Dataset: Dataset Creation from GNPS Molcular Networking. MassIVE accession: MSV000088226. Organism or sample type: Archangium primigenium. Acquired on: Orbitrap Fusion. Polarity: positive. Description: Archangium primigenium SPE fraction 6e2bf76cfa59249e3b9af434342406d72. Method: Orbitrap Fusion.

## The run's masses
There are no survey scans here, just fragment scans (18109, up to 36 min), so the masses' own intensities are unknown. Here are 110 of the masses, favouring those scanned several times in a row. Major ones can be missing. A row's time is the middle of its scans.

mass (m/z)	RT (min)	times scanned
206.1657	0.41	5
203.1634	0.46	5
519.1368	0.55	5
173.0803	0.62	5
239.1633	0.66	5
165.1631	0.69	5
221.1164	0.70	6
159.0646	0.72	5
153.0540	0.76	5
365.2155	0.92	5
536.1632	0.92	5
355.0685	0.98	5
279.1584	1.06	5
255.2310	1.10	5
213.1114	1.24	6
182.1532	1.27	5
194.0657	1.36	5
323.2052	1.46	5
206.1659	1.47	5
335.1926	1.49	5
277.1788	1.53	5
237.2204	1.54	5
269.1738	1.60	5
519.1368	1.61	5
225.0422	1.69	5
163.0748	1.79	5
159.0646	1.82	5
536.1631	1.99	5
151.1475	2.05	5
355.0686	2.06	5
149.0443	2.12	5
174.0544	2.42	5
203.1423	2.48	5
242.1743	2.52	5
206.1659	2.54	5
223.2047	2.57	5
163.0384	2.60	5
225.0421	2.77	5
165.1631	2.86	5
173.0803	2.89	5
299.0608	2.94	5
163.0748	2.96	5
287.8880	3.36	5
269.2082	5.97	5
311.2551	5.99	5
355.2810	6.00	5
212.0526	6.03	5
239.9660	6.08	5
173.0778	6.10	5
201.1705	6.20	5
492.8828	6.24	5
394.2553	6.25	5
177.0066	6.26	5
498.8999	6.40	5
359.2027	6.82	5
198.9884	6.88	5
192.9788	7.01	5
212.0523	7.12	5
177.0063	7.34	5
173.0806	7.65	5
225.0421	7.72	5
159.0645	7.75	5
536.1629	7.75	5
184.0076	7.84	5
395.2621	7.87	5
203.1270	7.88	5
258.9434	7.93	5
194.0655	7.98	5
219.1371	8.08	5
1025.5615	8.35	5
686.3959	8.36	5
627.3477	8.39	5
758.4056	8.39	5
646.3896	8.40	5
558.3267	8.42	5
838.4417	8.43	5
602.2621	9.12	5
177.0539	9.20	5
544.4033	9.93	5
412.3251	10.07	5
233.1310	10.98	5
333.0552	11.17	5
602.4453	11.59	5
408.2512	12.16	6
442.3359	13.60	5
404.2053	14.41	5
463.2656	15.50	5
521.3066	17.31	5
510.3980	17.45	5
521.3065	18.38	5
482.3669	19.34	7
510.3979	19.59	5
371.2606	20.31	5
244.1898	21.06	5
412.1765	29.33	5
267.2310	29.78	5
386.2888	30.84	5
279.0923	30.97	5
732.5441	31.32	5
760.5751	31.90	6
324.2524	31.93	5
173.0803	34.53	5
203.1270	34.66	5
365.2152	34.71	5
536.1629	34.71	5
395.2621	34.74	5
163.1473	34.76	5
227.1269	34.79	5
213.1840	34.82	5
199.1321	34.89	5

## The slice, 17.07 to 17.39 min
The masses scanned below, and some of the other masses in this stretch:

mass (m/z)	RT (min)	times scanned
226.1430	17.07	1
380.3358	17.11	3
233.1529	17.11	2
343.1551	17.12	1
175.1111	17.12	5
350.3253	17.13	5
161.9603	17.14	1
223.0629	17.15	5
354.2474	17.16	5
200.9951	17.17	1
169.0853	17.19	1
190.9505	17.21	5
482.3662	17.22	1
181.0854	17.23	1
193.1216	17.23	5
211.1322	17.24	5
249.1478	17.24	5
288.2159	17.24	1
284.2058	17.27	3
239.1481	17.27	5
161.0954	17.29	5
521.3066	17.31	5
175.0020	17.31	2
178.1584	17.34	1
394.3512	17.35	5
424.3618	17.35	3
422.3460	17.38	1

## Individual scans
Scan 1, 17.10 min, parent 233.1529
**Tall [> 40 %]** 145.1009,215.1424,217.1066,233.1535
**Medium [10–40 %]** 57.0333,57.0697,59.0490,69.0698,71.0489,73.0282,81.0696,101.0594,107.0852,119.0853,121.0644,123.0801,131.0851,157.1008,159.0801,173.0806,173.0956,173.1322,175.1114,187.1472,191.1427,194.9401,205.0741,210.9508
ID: Composition C15H21O2+; not identified further.
Peaks:
  m/z 233.1535 C15H21O2+ precursor
  m/z 215.1424 C15H19O+ (loss of H2O)
  m/z 191.1427 C13H19O+ (loss of C2H2O)
  m/z 187.1472 C14H19+ (loss of CH2O2)
  m/z 175.1114 C12H15O+ (loss of C3H6O)
  m/z 173.1322 C13H17+ (loss of C2H4O2)
  m/z 173.0956 C12H13O+ (loss of C3H8O)
  m/z 159.0801 C11H11O+ (loss of C4H10O)
  m/z 157.1008 C12H13+ (loss of C3H8O2)
  m/z 145.1009 C11H13+ (loss of C4H8O2)
  m/z 131.0851 C10H11+
  m/z 123.0801 C8H11O+
  m/z 121.0644 C8H9O+
  m/z 119.0853 C9H11+
  m/z 107.0852 C8H11+
  m/z 101.0594 C5H9O2+
  m/z 81.0696 C6H9+
  m/z 73.0282 C3H5O2+
  m/z 71.0489 C4H7O+
  m/z 69.0698 C5H9+
  m/z 59.0490 C3H7O+
  m/z 57.0697 C4H9+
  m/z 57.0333 C3H5O+

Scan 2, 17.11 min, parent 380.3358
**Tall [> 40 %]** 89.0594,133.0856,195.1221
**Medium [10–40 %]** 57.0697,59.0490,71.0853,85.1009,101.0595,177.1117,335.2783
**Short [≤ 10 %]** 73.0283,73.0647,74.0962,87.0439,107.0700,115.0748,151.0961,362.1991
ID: [M+NH4]+ of C20H42O5; probably 3,6,9,12-Tetraoxatetracosan-1-ol, CCCCCCCCCCCCOCCOCCOCCOCCO or a near isomer. Likely class: Organooxygen compounds.
Peaks:
  m/z 335.2783 C18H39O5+ (loss of C2H7N)
  m/z 195.1221 C8H19O5+
  m/z 151.0961 C6H15O4+
  m/z 115.0748 C6H11O2+
  m/z 107.0700 C4H11O3+
  m/z 101.0595 C5H9O2+
  m/z 87.0439 C4H7O2+
  m/z 85.1009 C6H13+
  m/z 73.0647 C4H9O+
  m/z 73.0283 C3H5O2+
  m/z 71.0853 C5H11+
  m/z 59.0490 C3H7O+
  m/z 57.0697 C4H9+

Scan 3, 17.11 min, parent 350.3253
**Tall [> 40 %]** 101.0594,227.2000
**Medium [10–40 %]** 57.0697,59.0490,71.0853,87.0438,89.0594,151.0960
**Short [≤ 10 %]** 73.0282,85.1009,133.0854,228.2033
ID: Likely formula C19H40O4 ([M+NH4]+, ion C19H44NO4+). Likely class: Organooxygen compounds.
Structure candidates for C19H40O4 [M+NH4]+, most likely first:
  2-[2-(2-tridecoxyethoxy)ethoxy]ethanol, CCCCCCCCCCCCCOCCOCCOCCO 0.45
  2-[2-[2-(11-methyldodecoxy)ethoxy]ethoxy]ethanol, CC(C)CCCCCCCCCCOCCOCCOCCO 0.05
  something else 0.50
Peaks:
  m/z 151.0960 C6H15O4+
  m/z 101.0594 C5H9O2+
  m/z 87.0438 C4H7O2+
  m/z 85.1009 C6H13+
  m/z 73.0282 C3H5O2+
  m/z 71.0853 C5H11+
  m/z 59.0490 C3H7O+
  m/z 57.0697 C4H9+

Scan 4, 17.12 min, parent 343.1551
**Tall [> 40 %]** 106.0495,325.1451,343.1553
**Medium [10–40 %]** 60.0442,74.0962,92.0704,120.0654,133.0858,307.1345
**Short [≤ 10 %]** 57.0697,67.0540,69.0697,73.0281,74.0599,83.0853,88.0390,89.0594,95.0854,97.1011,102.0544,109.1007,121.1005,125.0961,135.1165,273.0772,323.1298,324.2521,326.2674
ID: Neutral losses: H2O to 325.1451, 2 H2O to 307.1345. By mass alone: 135.1165 C10H15+, 125.0961 C8H13O+, 120.0654 C4H10NO3+, 106.0495 C3H8NO3+, 102.0544 C4H8NO2+, 97.1011 C7H13+, 92.0704 C3H10NO2+, 89.0594 C4H9O2+, 88.0390 C3H6NO2+, 83.0853 C6H11+, 74.0962 C4H12N+, 74.0599 C3H8NO+, 73.0281 C3H5O2+, 69.0697 C5H9+, 60.0442 C2H6NO+, 57.0697 C4H9+. No confident formula. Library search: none.

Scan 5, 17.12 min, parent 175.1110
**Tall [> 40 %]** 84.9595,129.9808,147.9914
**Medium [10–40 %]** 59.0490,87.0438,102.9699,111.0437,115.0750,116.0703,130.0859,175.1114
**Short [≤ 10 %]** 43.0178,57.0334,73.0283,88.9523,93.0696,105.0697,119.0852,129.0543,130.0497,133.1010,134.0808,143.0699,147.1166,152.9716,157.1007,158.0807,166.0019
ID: Composition C12H15O+; not identified further. Possibly formed in the source. Some main peaks are unassigned, so the spectrum may be mixed.

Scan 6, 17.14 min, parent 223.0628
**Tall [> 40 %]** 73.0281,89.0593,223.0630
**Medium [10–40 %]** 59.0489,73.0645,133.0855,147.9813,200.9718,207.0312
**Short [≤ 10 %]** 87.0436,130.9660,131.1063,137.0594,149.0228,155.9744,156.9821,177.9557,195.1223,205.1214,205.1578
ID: By mass alone: 131.1063 C7H15O2+, 89.0593 C4H9O2+, 73.0645 C4H9O+, 73.0281 C3H5O2+, 59.0489 C3H7O+. Possible markers: 89.0593 (polyethylene glycol unit). No confident formula. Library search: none.

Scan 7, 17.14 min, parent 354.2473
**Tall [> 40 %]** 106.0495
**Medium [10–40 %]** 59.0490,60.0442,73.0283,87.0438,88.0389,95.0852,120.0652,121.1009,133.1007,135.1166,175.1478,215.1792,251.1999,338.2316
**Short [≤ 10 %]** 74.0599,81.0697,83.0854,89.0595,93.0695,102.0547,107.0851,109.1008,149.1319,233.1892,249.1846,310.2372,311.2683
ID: Tentative composition C16H36NO7+. A better scan would help confirm this.
Peaks:
  m/z 175.1478 C13H19+
  m/z 149.1319 C11H17+
  m/z 135.1166 C10H15+
  m/z 121.1009 C9H13+
  m/z 109.1008 C8H13+
  m/z 107.0851 C8H11+
  m/z 95.0852 C7H11+
  m/z 93.0695 C7H9+
  m/z 89.0595 C4H9O2+
  m/z 87.0438 C4H7O2+
  m/z 83.0854 C6H11+
  m/z 81.0697 C6H9+
  m/z 73.0283 C3H5O2+
  m/z 59.0490 C3H7O+

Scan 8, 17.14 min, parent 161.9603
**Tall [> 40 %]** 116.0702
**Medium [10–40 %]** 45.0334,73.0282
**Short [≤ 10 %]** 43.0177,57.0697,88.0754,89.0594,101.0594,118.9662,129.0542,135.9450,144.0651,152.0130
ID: No confident formula. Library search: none.

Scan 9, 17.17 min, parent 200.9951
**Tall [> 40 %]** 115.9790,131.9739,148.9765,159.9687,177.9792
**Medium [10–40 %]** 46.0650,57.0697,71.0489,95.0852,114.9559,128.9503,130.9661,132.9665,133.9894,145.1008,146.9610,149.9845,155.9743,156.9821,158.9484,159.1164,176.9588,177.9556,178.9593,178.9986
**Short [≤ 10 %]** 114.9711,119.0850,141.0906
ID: Likely inorganic or metal-containing ion.

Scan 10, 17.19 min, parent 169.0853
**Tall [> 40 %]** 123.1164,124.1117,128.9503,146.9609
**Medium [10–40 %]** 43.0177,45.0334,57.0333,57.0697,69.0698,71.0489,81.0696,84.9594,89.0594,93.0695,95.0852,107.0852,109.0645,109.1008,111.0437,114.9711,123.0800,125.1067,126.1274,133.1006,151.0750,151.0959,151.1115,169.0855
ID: Likely formula C9H12O3 ([M+H]+, ion C9H13O3+).

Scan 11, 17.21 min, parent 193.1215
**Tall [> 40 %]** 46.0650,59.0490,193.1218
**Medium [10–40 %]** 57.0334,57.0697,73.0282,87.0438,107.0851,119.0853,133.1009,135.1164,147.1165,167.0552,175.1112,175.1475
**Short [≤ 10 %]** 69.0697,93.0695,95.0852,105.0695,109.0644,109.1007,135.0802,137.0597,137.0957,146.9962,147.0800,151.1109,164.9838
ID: Likely formula C12H16O2 ([M+H]+, ion C12H17O2+).
Peaks:
  m/z 193.1218 C12H17O2+ precursor
  m/z 175.1112 C12H15O+ (loss of H2O)
  m/z 151.1109 C10H15O+ (loss of C2H2O)
  m/z 147.1165 C11H15+ (loss of CH2O2)
  m/z 147.0800 C10H11O+ (loss of C2H6O)
  m/z 137.0957 C9H13O+ (loss of C3H4O)
  m/z 137.0597 C8H9O2+ (loss of C4H8)
  m/z 135.1164 C10H15+ (loss of C2H2O2)
  m/z 135.0802 C9H11O+ (loss of C3H6O)
  m/z 119.0853 C9H11+ (loss of C3H6O2)
  m/z 109.1007 C8H13+ (loss of C4H4O2)
  m/z 109.0644 C7H9O+ (loss of C5H8O)
  m/z 107.0851 C8H11+ (loss of C4H6O2)
  m/z 105.0695 C8H9+ (loss of C4H8O2)
  m/z 95.0852 C7H11+ (loss of C5H6O2)
  m/z 93.0695 C7H9+
  m/z 87.0438 C4H7O2+
  m/z 73.0282 C3H5O2+
  m/z 69.0697 C5H9+
  m/z 59.0490 C3H7O+
  m/z 57.0697 C4H9+
  m/z 57.0334 C3H5O+

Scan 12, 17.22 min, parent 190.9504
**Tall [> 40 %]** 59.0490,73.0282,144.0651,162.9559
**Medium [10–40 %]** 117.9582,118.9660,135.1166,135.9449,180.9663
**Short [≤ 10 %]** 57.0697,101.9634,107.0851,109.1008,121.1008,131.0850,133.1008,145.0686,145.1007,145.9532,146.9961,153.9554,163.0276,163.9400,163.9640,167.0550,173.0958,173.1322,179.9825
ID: Neutral losses: CO to 162.9559. No confident formula. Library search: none.

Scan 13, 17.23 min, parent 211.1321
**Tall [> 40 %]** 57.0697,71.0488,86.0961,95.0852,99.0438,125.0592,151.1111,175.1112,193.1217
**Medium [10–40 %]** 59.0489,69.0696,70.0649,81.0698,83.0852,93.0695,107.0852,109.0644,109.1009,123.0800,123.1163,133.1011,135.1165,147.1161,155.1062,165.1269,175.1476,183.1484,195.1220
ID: Neutral losses: H2O to 193.1217, 2 H2O to 175.1112, CH2O2 to 165.1269, C2H4O2 to 151.1111. By mass alone: 165.1269 C11H17O+, 155.1062 C9H15O2+, 151.1111 C10H15O+, 147.1161 C11H15+, 135.1165 C10H15+, 125.0592 C7H9O2+, 123.1163 C9H15+, 123.0800 C8H11O+, 109.1009 C8H13+, 109.0644 C7H9O+, 107.0852 C8H11+, 99.0438 C5H7O2+, 95.0852 C7H11+, 93.0695 C7H9+, 86.0961 C5H12N+, 83.0852 C6H11+, 81.0698 C6H9+, 71.0488 C4H7O+, 69.0696 C5H9+, 59.0489 C3H7O+, 57.0697 C4H9+. Possible markers: 86.0961 (leucine or isoleucine immonium). No confident formula. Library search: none.

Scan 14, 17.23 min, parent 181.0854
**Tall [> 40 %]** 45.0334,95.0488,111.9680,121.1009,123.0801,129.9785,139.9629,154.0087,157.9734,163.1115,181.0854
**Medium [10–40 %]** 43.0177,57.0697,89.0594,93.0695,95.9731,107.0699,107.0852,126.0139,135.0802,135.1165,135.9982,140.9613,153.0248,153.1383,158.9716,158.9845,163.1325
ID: Likely formula C10H12O3 ([M+H]+, ion C10H13O3+).

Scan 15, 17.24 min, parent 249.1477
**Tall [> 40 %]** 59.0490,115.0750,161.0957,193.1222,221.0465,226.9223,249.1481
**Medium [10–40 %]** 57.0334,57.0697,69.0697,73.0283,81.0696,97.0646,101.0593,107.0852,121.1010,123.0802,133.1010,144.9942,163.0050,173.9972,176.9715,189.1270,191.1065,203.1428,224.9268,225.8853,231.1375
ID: Likely formula C15H20O3 ([M+H]+, ion C15H21O3+).
Peaks:
  m/z 249.1481 C15H21O3+ precursor
  m/z 231.1375 C15H19O2+ (loss of H2O)
  m/z 203.1428 C14H19O+ (loss of CH2O2)
  m/z 193.1222 C12H17O2+ (loss of C3H4O)
  m/z 191.1065 C12H15O2+ (loss of C3H6O)
  m/z 189.1270 C13H17O+ (loss of C2H4O2)
  m/z 161.0957 C11H13O+ (loss of C4H8O2)
  m/z 123.0802 C8H11O+
  m/z 121.1010 C9H13+
  m/z 115.0750 C6H11O2+
  m/z 107.0852 C8H11+
  m/z 101.0593 C5H9O2+
  m/z 97.0646 C6H9O+
  m/z 81.0696 C6H9+
  m/z 73.0283 C3H5O2+
  m/z 69.0697 C5H9+
  m/z 59.0490 C3H7O+
  m/z 57.0697 C4H9+
  m/z 57.0334 C3H5O+

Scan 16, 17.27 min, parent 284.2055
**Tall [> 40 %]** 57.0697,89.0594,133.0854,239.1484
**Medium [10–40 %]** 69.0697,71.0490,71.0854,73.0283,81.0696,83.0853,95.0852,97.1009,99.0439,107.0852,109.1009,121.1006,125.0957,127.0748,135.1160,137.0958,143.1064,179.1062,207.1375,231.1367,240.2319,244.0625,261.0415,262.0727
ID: Neutral losses: C2H7N to 239.1484. By mass alone: 137.0958 C9H13O+, 125.0957 C8H13O+, 121.1006 C9H13+, 109.1009 C8H13+, 107.0852 C8H11+, 97.1009 C7H13+, 95.0852 C7H11+, 83.0853 C6H11+, 81.0696 C6H9+, 73.0283 C3H5O2+, 71.0854 C5H11+, 71.0490 C4H7O+, 69.0697 C5H9+, 57.0697 C4H9+. No confident formula. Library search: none.

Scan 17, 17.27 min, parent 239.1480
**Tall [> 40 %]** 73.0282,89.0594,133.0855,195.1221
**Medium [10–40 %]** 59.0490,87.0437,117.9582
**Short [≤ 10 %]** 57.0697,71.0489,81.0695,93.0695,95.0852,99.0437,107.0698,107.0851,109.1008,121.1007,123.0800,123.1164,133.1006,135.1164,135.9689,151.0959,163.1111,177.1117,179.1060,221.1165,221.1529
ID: [M+H]+ of C10H22O6; a weak lead is pentaethylene glycol, OCCOCCOCCOCCOCCO or something close to it. Likely class: Organooxygen compounds.
Structure candidates for C10H22O6 [M+H]+, most likely first:
  pentaethylene glycol, OCCOCCOCCOCCOCCO 0.42
  something else 0.58
Peaks:
  m/z 195.1221 C8H19O5+ (loss of C2H4O)
  m/z 177.1117 C8H17O4+ (loss of C2H6O2)
  m/z 151.0959 C6H15O4+ (loss of C4H8O2)
  m/z 123.1164 C9H15+
  m/z 123.0800 C8H11O+
  m/z 121.1007 C9H13+
  m/z 109.1008 C8H13+
  m/z 107.0851 C8H11+
  m/z 107.0698 C4H11O3+
  m/z 99.0437 C5H7O2+
  m/z 95.0852 C7H11+
  m/z 93.0695 C7H9+
  m/z 89.0594 C4H9O2+
  m/z 87.0437 C4H7O2+
  m/z 81.0695 C6H9+
  m/z 73.0282 C3H5O2+
  m/z 71.0489 C4H7O+
  m/z 59.0490 C3H7O+
  m/z 57.0697 C4H9+

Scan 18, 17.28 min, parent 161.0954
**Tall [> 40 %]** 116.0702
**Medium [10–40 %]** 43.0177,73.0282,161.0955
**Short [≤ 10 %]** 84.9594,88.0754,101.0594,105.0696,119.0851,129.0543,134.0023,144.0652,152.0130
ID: Composition C11H13O+; not identified further. Another ion of the same compound would help confirm this. Some main peaks are unassigned, so the spectrum may be mixed.

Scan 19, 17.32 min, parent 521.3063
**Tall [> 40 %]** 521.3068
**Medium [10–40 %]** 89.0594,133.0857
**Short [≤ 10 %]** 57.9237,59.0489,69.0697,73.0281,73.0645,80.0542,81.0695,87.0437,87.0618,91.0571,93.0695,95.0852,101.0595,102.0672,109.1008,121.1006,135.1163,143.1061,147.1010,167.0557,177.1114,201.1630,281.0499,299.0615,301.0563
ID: By mass alone: 167.0557 C6H7N4O2+, 147.1010 C7H15O3+, 143.1061 C8H15O2+, 135.1163 C10H15+, 121.1006 C9H13+, 109.1008 C8H13+, 101.0595 C5H9O2+, 95.0852 C7H11+, 93.0695 C7H9+, 89.0594 C4H9O2+, 87.0437 C4H7O2+, 81.0695 C6H9+, 73.0645 C4H9O+, 73.0281 C3H5O2+, 69.0697 C5H9+, 59.0489 C3H7O+. Possible markers: 89.0594 (polyethylene glycol unit). No confident formula. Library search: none.

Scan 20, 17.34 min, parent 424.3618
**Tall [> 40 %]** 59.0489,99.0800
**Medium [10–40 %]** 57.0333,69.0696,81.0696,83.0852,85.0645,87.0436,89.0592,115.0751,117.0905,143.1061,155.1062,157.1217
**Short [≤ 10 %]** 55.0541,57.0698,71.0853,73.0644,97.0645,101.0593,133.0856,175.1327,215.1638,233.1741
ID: Likely formula C22H46O6 ([M+NH4]+, ion C22H50NO6+).
Peaks:
  m/z 233.1741 C12H25O4+
  m/z 215.1638 C12H23O3+
  m/z 175.1327 C9H19O3+
  m/z 157.1217 C9H17O2+
  m/z 155.1062 C9H15O2+
  m/z 143.1061 C8H15O2+
  m/z 117.0905 C6H13O2+
  m/z 115.0751 C6H11O2+
  m/z 101.0593 C5H9O2+
  m/z 99.0800 C6H11O+
  m/z 97.0645 C6H9O+
  m/z 87.0436 C4H7O2+
  m/z 85.0645 C5H9O+
  m/z 83.0852 C6H11+
  m/z 81.0696 C6H9+
  m/z 73.0644 C4H9O+
  m/z 71.0853 C5H11+
  m/z 69.0696 C5H9+
  m/z 59.0489 C3H7O+
  m/z 57.0698 C4H9+
  m/z 57.0333 C3H5O+
  m/z 55.0541 C4H7+

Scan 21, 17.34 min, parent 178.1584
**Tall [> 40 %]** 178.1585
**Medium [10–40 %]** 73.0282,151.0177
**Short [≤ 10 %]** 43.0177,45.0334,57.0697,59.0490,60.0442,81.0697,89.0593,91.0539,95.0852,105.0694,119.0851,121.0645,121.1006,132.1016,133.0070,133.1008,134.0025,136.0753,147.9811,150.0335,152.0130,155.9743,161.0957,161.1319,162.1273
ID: Likely formula C12H19N ([M+H]+, ion C12H20N+).

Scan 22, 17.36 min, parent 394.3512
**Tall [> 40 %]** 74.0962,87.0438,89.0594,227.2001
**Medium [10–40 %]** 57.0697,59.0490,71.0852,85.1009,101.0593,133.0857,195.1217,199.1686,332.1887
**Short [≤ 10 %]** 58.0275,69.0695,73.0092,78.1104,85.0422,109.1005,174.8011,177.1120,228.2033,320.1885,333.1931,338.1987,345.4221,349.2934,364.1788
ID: Tentative composition C21H48NO5+.
Peaks:
  m/z 349.2934 C19H41O5+ (loss of C2H7N)
  m/z 199.1686 C12H23O2+
  m/z 195.1217 C8H19O5+
  m/z 109.1005 C8H13+
  m/z 101.0593 C5H9O2+
  m/z 87.0438 C4H7O2+
  m/z 85.1009 C6H13+
  m/z 71.0852 C5H11+
  m/z 69.0695 C5H9+
  m/z 59.0490 C3H7O+
  m/z 57.0697 C4H9+

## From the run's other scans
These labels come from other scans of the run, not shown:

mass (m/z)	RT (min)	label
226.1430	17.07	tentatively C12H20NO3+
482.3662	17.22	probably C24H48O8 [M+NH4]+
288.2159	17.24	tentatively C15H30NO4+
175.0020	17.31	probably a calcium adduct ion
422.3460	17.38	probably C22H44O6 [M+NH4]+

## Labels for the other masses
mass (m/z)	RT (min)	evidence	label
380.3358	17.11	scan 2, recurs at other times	likely 3,6,9,12-Tetraoxatetracosan-1-ol or an isomer, C20H42O5 [M+NH4]+, usually a lab contaminant (perhaps background, or a peak's tail)
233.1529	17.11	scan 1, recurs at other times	C15H21O2+ (perhaps background, or a peak's tail)
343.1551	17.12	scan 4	no label
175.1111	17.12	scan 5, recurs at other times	probably C12H15O+ (the spectrum may be mixed) (perhaps background, or a peak's tail)
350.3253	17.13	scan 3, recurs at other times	probably C19H40O4 [M+NH4]+ (perhaps background, or a peak's tail)
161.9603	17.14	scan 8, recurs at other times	no label (perhaps background, or a peak's tail)
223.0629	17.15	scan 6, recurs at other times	no label (perhaps background, or a peak's tail)
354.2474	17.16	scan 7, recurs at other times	tentatively C16H36NO7+ (perhaps background, or a peak's tail)
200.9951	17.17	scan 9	probably an inorganic or metal-containing ion
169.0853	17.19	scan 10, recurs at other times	probably C9H12O3 [M+H]+ (perhaps background, or a peak's tail)
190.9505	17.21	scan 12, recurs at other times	no label (perhaps background, or a peak's tail)
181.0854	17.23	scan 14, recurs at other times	probably C10H12O3 [M+H]+ (perhaps background, or a peak's tail)
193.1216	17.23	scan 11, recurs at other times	probably C12H16O2 [M+H]+ (perhaps background, or a peak's tail)
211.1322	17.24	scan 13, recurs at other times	no label (perhaps background, or a peak's tail)
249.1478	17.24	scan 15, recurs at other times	probably C15H20O3 [M+H]+ (perhaps background, or a peak's tail)
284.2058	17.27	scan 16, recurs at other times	no label (perhaps background, or a peak's tail)
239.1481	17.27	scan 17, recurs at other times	tentatively pentaethylene glycol or an isomer, C10H22O6 [M+H]+, usually a lab contaminant (perhaps background, or a peak's tail)
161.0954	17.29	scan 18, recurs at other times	probably C11H13O+ (the spectrum may be mixed) (perhaps background, or a peak's tail)
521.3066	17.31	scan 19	no label
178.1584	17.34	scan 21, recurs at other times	probably C12H19N [M+H]+ (perhaps background, or a peak's tail)
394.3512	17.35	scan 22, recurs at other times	tentatively C21H48NO5+ (perhaps background, or a peak's tail)
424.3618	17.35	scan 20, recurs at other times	probably C22H46O6 [M+NH4]+ (perhaps background, or a peak's tail)